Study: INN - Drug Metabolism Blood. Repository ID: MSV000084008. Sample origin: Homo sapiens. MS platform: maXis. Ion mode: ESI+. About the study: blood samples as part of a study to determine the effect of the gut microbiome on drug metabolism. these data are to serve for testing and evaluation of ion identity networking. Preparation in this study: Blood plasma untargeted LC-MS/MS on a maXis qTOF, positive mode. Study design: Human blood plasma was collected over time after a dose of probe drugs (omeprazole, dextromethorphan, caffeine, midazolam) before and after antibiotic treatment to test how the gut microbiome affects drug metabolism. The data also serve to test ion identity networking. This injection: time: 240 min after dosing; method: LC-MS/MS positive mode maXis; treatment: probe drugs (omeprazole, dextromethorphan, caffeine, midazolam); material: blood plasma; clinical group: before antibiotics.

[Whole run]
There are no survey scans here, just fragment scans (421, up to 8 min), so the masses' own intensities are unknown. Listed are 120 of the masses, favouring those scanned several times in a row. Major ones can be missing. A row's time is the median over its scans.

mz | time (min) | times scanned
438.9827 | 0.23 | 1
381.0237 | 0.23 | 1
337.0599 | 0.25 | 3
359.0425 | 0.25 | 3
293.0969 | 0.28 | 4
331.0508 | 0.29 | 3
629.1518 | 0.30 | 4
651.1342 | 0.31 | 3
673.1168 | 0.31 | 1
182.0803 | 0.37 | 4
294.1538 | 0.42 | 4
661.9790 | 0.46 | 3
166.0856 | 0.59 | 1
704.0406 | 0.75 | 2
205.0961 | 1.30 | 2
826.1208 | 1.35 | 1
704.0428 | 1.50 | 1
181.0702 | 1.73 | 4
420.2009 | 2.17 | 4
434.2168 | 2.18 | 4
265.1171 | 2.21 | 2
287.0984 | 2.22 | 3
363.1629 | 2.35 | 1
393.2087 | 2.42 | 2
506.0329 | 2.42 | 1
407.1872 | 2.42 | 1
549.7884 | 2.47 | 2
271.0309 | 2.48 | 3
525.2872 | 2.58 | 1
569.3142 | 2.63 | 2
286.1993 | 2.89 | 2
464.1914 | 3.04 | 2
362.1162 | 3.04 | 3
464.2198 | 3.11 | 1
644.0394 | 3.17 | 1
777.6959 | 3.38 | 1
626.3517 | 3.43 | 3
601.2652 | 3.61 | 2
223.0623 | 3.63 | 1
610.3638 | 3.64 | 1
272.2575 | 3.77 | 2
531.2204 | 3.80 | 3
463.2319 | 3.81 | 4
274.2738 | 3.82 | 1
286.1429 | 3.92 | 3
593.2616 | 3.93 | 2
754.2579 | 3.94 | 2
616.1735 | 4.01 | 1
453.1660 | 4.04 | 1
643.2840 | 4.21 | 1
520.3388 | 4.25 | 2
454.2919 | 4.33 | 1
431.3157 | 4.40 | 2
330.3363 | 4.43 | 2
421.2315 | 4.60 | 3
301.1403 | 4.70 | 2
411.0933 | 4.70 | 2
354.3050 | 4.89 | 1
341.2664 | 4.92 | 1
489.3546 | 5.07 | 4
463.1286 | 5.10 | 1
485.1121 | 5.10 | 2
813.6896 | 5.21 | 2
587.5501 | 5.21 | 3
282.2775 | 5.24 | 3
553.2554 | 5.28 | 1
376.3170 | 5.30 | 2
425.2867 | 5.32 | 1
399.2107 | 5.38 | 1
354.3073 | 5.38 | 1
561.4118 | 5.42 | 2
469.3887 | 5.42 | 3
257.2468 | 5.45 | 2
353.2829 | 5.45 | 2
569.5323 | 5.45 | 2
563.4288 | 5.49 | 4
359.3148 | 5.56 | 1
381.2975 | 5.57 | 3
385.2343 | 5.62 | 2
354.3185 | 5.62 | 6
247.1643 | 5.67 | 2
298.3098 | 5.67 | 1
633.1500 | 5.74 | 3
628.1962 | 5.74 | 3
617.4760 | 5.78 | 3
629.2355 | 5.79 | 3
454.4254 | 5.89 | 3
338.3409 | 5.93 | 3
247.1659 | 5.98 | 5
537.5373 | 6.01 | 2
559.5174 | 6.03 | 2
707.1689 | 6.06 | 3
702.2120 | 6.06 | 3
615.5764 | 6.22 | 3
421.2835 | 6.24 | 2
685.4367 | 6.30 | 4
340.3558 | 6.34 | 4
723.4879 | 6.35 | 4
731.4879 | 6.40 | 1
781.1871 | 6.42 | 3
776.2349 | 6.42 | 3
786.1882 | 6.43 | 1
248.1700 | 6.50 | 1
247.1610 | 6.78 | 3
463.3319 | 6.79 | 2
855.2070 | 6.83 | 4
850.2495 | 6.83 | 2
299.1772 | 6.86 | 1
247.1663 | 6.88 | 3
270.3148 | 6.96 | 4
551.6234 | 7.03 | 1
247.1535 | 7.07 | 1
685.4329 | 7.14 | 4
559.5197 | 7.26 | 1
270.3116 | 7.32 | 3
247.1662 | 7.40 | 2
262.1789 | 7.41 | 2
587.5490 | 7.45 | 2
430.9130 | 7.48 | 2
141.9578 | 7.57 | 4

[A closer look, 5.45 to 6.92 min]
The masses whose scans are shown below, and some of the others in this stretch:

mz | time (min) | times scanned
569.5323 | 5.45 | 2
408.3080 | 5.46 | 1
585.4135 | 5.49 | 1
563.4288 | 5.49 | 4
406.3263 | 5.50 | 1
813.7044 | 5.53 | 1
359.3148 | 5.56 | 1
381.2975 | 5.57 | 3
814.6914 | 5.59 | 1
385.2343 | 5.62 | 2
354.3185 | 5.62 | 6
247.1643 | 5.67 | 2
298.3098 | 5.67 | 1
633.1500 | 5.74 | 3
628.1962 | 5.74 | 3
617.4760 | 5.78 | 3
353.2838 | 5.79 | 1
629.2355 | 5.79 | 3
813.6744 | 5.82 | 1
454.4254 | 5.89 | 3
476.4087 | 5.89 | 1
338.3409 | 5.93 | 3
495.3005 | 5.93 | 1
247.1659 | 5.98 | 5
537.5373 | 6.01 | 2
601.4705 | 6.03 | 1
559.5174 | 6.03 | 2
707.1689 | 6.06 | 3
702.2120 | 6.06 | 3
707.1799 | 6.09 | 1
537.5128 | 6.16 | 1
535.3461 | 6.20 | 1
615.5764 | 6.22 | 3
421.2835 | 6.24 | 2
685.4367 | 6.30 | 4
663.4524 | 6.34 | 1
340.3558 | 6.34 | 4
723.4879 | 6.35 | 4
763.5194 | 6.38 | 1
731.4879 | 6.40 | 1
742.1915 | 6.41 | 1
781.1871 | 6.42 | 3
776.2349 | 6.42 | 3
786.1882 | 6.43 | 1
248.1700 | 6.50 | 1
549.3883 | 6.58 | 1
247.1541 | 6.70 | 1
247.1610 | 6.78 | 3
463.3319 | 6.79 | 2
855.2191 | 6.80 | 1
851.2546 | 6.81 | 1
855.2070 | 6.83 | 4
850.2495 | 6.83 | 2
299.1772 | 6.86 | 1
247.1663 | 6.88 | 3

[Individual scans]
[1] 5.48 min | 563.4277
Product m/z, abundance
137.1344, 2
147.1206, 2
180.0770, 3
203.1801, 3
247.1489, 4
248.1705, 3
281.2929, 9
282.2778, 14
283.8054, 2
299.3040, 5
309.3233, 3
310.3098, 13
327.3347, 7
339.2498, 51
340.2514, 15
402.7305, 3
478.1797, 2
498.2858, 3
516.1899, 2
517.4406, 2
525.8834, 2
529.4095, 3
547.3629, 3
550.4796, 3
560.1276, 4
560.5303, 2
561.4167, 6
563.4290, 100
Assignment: Tentative composition C32H60NaO6+. A better scan would help confirm this.

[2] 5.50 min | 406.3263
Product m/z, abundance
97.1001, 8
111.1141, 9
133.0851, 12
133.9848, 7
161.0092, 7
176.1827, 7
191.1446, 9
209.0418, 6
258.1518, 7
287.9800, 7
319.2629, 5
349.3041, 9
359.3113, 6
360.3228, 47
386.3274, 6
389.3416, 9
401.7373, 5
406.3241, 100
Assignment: Tentative composition C23H45NNaO3+. Another ion of the same compound would help confirm this.
Peaks:
360.3228 = C22H43NNaO+ (loss of CH2O2)
349.3041 = C21H42NaO2+ (loss of C2H3NO)
191.1446 = C13H19O+
97.1001 = C7H13+

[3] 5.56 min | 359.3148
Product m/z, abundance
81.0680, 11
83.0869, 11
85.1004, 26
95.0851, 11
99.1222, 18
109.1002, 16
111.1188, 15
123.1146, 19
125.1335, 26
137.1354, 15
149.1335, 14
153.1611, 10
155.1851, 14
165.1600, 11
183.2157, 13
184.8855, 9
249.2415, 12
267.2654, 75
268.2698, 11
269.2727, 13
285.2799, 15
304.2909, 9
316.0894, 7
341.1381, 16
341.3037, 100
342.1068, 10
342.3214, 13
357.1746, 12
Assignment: Ion C21H43O4+, likely [M+H]+ of C21H42O4; structure open.
Peaks:
341.3037 = C21H41O3+ (loss of H2O)
285.2799 = C18H37O2+ (loss of C3H6O2)
267.2654 = C18H35O+ (loss of C3H8O3)
149.1335 = C11H17+
125.1335 = C9H17+
109.1002 = C8H13+
95.0851 = C7H11+
85.1004 = C6H13+
83.0869 = C6H11+
81.0680 = C6H9+

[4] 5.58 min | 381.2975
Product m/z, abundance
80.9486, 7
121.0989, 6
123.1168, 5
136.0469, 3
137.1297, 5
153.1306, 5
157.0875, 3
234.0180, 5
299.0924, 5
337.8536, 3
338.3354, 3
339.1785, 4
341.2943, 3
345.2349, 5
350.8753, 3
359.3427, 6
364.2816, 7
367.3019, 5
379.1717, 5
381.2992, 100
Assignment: Elutes with scan 3, and the two masses fit one molecule, C21H42O4, as [M+H]+ there and [M+Na]+ here. That would make the ion C21H42NaO4+.

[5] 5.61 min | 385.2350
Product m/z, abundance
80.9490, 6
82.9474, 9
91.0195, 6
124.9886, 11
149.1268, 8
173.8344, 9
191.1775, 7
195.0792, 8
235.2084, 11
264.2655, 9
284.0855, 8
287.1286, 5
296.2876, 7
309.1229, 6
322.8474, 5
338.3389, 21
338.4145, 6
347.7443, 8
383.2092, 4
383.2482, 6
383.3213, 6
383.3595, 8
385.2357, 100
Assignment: Tentative composition C22H34NaO4+. A better scan would help confirm this.

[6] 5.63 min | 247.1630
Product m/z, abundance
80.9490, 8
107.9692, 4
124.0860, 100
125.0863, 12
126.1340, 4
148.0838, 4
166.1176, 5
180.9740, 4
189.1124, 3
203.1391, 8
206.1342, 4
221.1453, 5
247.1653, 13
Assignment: Tentative composition C11H23N2O4+. A better scan would help confirm this. Much of the strong signal is not assigned to this ion.

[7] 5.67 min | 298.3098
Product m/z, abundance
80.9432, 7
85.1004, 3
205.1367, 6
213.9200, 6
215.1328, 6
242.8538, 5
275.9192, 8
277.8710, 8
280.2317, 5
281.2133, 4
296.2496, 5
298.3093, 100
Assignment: Tentative composition C19H40NO+.

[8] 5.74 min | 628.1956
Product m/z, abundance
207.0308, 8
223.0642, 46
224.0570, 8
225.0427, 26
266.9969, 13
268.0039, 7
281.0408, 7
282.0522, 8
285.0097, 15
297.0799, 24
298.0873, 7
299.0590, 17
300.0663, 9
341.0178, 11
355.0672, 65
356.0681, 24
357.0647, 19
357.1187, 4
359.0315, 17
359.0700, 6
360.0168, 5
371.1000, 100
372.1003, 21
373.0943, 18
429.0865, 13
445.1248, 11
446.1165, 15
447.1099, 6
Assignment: Likely siloxane background ion.

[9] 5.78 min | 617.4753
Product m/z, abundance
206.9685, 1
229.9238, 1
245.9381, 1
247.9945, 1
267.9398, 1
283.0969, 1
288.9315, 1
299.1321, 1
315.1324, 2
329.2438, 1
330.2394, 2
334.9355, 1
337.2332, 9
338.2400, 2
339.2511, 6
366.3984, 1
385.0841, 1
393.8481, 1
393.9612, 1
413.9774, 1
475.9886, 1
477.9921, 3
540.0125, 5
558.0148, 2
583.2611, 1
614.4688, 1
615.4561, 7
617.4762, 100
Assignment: Tentative composition C36H66NaO6+. A better scan would help confirm this.

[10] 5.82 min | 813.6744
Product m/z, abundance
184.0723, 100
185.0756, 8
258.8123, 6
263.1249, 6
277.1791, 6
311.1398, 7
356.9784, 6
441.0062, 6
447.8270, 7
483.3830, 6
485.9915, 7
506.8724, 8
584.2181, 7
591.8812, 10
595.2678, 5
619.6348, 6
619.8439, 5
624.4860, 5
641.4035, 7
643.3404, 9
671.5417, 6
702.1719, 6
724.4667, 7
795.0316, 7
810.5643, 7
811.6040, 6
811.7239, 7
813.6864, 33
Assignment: Tentatively the lipid SM 42:3;O2 (C47H91N2O6P, [M+H]+). The selected precursor is its M+2 isotope peak.

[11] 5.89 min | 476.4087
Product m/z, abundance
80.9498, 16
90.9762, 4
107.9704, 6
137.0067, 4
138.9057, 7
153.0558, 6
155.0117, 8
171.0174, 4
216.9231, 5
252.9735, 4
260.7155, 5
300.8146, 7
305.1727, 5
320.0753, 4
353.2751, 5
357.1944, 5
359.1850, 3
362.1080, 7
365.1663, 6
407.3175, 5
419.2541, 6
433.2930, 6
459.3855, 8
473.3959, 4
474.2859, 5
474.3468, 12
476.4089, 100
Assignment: The ion is C28H55NNaO3+. Another ion of the same compound would help confirm this.

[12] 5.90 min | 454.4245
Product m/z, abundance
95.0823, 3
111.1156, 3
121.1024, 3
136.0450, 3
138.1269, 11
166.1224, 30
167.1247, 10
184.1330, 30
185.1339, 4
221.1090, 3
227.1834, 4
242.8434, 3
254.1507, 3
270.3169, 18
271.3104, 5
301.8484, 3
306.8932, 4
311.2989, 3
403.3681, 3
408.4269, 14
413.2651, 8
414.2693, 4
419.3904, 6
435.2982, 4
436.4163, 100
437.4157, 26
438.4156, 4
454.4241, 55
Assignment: Tentatively 10-(octadecylamino)-10-oxodecanoic acid, CCCCCCCCCCCCCCCCCCNC(=O)CCCCCCCCC(=O)O or a related isomer (C28H55NO3, [M+H]+). Class: Fatty Acyls.
Peaks:
454.4241 = C28H56NO3+ (precursor)
436.4163 = C28H54NO2+ (loss of H2O)
419.3904 = C28H51O2+ (loss of H2O + NH3)
270.3169 = C18H40N+ (loss of C10H16O3)
184.1330 = C10H18NO2+
166.1224 = C10H16NO+
138.1269 = C9H16N+

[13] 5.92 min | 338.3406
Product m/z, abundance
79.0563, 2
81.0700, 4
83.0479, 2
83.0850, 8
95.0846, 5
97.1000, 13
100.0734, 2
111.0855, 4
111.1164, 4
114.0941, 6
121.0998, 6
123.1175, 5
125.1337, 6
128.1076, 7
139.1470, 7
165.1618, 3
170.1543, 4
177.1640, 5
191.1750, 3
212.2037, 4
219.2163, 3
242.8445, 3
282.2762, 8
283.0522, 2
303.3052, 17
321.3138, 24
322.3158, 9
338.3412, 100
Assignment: Tentatively the lipid FA 22:1 amide (C22H43NO, [M+H]+).
Peaks:
338.3412 = C22H44NO+ (precursor)
321.3138 = C22H41O+ (loss of NH3)
303.3052 = C22H39+ (loss of H2O + NH3)
282.2762 = C18H36NO+ (loss of C4H8)
177.1640 = C13H21+
170.1543 = C10H20NO+ (loss of C12H24)
139.1470 = C10H19+ (loss of C12H25NO)
128.1076 = C7H14NO+
125.1337 = C9H17+
123.1175 = C9H15+
121.0998 = C9H13+
111.1164 = C8H15+
97.1000 = C7H13+
95.0846 = C7H11+
83.0850 = C6H11+
83.0479 = C5H7O+
81.0700 = C6H9+

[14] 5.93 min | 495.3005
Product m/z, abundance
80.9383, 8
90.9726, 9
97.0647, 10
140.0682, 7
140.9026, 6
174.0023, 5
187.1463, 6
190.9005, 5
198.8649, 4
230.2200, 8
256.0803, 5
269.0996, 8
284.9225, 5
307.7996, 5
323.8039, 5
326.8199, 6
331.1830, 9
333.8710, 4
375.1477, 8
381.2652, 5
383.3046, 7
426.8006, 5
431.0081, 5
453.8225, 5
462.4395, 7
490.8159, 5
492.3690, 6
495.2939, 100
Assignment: The ion is C29H45NaO3P+. Another ion of the same compound would help confirm this.

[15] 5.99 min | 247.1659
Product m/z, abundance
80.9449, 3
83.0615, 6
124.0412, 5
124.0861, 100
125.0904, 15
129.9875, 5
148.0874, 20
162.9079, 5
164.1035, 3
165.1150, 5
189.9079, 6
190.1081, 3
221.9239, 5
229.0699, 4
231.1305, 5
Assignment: Tentative composition C12H19N6+. A better scan would help confirm this.
Peaks:
165.1150 = C8H13N4+ (loss of C4H6N2)
148.0874 = C8H10N3+ (loss of C4H9N3)
124.0861 = C6H10N3+ (loss of C6H9N3)
83.0615 = C4H7N2+ (loss of C8H12N4)

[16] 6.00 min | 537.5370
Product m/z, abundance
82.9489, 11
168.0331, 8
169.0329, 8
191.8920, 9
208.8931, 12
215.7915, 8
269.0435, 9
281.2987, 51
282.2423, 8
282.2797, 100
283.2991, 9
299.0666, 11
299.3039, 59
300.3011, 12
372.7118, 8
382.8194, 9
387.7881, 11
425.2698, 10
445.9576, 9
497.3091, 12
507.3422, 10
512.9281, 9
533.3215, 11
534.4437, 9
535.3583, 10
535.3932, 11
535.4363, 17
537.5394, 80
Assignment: Tentative composition C34H69N2O2+.
Peaks:
537.5394 = C34H69N2O2+ (precursor)
299.3039 = C18H39N2O+
283.2991 = C19H39O+
282.2797 = C18H36NO+
282.2423 = C17H32NO2+
Candidates for C34H68N2O2 [M+H]+, with the chance of each:
N-[2-(hexadecanoylamino)ethyl]hexadecanamide, CCCCCCCCCCCCCCCC(=O)NCCNC(=O)CCCCCCCCCCCCCCC, p=0.39
2-hexyl-N-[2-(2-hexyldecanoylamino)ethyl]decanamide, CCCCCCCCC(CCCCCC)C(=O)NCCNC(=O)C(CCCCCC)CCCCCCCC, p=0.03
not listed, p=0.58

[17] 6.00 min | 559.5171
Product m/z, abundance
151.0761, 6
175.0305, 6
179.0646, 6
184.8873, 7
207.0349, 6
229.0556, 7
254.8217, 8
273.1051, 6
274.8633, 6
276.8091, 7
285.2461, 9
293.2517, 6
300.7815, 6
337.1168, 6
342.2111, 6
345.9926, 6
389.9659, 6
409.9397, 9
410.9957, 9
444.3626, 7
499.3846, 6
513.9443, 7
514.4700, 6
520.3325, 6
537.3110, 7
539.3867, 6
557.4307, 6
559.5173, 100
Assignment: Tentative composition C34H68N2NaO2+. Another ion of the same compound would help confirm this.

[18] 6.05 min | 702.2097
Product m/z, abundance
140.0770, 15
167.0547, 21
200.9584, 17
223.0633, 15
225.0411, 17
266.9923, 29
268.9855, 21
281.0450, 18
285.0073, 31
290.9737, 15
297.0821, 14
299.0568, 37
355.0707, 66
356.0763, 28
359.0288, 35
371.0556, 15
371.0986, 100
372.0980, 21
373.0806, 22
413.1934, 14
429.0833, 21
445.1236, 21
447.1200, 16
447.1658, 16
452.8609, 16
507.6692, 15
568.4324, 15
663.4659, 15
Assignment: Likely siloxane background ion. A better scan would help confirm this.

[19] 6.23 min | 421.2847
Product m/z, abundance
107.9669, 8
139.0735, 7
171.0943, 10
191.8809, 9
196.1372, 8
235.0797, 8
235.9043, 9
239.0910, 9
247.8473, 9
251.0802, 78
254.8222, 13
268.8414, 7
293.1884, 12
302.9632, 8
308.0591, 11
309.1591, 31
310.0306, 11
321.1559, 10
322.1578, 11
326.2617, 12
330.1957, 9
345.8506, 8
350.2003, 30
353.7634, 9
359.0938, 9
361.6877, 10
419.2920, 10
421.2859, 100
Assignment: Tentative composition C27H37N2O2+.
Peaks:
421.2859 = C27H37N2O2+ (precursor)
309.1591 = C19H21N2O2+ (loss of C8H16)
293.1884 = C21H25O+ (loss of C6H12N2O)
251.0802 = C15H11N2O2+ (loss of C12H26)
139.0735 = C8H11O2+
Candidates for C27H36N2O2 [M+H]+, with the chance of each:
CCCCC(CC)CNc1ccc(NCCC(C)C)c2c1C(=O)c1ccccc1C2=O, p=0.14
1-(2-ethylhexylamino)-4-(pentylamino)anthracene-9,10-dione, CCCCCNc1ccc(NCC(CC)CCCC)c2c1C(=O)c1ccccc1C2=O, p=0.08
not listed, p=0.78

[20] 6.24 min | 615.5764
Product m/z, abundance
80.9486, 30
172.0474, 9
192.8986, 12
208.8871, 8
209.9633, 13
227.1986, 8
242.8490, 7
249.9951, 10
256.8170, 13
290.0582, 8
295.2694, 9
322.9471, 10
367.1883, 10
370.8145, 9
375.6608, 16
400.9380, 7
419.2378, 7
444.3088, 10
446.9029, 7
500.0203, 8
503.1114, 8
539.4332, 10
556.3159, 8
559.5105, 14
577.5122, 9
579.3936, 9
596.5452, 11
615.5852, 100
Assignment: Tentative composition C38H76N2NaO2+. Another ion of the same compound would help confirm this. Much of the strong signal is not assigned to this ion.

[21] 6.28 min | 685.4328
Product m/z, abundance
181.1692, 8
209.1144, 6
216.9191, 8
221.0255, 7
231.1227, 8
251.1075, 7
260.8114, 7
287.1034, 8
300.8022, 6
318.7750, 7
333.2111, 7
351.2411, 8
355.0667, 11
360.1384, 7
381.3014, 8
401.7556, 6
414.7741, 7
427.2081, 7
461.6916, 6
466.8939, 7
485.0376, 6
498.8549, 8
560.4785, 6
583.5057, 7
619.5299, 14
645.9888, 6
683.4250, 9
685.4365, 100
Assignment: The ion is C42H63NaO4P+. Another ion of the same compound would help confirm this.

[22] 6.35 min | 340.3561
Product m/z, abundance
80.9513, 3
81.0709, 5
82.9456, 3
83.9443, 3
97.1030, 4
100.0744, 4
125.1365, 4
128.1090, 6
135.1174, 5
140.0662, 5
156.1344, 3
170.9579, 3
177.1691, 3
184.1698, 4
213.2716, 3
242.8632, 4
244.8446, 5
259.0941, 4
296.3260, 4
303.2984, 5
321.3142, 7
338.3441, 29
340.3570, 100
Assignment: Tentative composition C22H46NO+. A better scan would help confirm this.

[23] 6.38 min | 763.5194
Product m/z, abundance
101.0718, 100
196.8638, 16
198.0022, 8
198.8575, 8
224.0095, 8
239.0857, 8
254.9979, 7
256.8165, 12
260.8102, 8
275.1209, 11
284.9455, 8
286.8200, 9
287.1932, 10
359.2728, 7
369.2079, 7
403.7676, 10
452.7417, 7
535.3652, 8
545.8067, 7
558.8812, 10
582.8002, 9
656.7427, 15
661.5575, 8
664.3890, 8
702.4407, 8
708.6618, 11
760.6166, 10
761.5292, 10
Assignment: Tentative composition C42H77NaO8P+. Another ion of the same compound would help confirm this.

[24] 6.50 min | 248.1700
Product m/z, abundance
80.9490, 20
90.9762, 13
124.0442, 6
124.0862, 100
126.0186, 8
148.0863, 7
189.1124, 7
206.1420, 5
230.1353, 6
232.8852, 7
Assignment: Tentative composition C12H19N6+. The selected precursor is its M+1 isotope peak.

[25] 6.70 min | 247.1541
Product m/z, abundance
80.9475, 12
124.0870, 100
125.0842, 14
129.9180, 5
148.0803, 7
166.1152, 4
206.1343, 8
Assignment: Candidate ion formulas, none certain: C12H23O5+, score 0.11. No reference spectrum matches.

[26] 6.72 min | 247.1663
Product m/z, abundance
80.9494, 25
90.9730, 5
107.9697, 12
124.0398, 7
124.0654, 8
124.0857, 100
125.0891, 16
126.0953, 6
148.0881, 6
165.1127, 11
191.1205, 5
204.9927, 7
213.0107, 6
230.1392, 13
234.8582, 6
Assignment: Tentative composition C12H19N6+. A better scan would help confirm this.
Peaks:
230.1392 = C12H16N5+ (loss of NH3)
165.1127 = C8H13N4+ (loss of C4H6N2)
148.0881 = C8H10N3+ (loss of C4H9N3)
124.0857 = C6H10N3+ (loss of C6H9N3)

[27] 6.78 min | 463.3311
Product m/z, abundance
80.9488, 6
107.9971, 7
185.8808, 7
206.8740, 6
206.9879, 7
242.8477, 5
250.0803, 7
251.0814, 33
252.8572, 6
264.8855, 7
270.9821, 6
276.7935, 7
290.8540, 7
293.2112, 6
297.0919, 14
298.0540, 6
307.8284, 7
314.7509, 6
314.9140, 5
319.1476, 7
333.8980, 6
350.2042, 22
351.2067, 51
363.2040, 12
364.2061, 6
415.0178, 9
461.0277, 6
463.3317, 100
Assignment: Tentative composition C30H43N2O2+.

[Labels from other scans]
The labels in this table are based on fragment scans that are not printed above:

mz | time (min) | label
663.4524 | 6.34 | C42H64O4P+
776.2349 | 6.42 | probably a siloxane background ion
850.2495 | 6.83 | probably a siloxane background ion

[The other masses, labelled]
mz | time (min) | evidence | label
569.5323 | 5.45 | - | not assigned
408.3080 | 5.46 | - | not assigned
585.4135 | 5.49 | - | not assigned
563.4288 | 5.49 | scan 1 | tentatively C32H60NaO6+
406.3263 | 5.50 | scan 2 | tentatively C23H45NNaO3+
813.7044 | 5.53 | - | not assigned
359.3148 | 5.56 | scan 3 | probably C21H42O4 [M+H]+
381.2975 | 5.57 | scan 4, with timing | probably [M+Na]+ of the molecule that gives 359.3148 (C21H42O4)
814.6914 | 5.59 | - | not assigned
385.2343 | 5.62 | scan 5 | tentatively C22H34NaO4+
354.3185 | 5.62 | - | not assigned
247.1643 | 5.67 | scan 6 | tentatively C11H23N2O4+ (the spectrum may be mixed)
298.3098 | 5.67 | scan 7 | tentatively C19H40NO+
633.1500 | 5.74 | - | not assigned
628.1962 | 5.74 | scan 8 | probably a siloxane background ion
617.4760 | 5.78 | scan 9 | tentatively C36H66NaO6+
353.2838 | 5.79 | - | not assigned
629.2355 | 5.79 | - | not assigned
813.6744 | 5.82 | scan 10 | perhaps an isotope peak of C47H92N2O6P+
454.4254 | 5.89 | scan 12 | tentatively 10-(octadecylamino)-10-oxodecanoic acid or an isomer, C28H55NO3 [M+H]+, usually a lab contaminant
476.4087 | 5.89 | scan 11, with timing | probably [M+Na]+ of the molecule that gives 454.4254 (tentatively 10-(octadecylamino)-10-oxodecanoic acid or an isomer), usually a lab contaminant
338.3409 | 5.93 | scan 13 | tentatively FA 22:1 amide, C22H43NO [M+H]+, usually a lab contaminant
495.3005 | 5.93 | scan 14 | probably C29H45NaO3P+
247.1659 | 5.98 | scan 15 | tentatively C12H19N6+
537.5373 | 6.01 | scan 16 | tentatively C34H69N2O2+
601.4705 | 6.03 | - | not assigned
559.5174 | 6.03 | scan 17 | tentatively C34H68N2NaO2+
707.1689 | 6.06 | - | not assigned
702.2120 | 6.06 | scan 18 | probably a siloxane background ion
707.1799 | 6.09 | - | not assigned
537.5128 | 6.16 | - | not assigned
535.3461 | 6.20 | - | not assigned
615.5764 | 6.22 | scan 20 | tentatively C38H76N2NaO2+ (the spectrum may be mixed)
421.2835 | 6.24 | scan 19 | tentatively C27H37N2O2+
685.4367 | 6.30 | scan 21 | probably C42H63NaO4P+
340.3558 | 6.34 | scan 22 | tentatively C22H46NO+
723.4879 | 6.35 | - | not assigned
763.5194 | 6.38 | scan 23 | tentatively C42H77NaO8P+
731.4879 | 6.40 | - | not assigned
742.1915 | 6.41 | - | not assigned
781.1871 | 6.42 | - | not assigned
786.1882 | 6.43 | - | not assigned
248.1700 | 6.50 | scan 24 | perhaps an isotope peak of C12H19N6+
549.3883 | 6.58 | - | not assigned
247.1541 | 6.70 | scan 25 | not assigned
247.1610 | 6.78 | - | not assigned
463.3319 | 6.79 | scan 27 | tentatively C30H43N2O2+
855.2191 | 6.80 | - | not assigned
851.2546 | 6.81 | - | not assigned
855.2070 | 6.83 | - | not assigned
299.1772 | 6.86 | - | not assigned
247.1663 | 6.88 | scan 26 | tentatively C12H19N6+

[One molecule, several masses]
- At 5.56 min, 2 masses probably come from one molecule, C21H42O4: 359.3148 [M+H]+ and 381.2975 [M+Na]+.
- At 5.89 min, 2 masses probably come from one molecule, tentatively 10-(octadecylamino)-10-oxodecanoic acid or an isomer (C28H55NO3), usually a lab contaminant: 454.4254 [M+H]+ and 476.4087 [M+Na]+.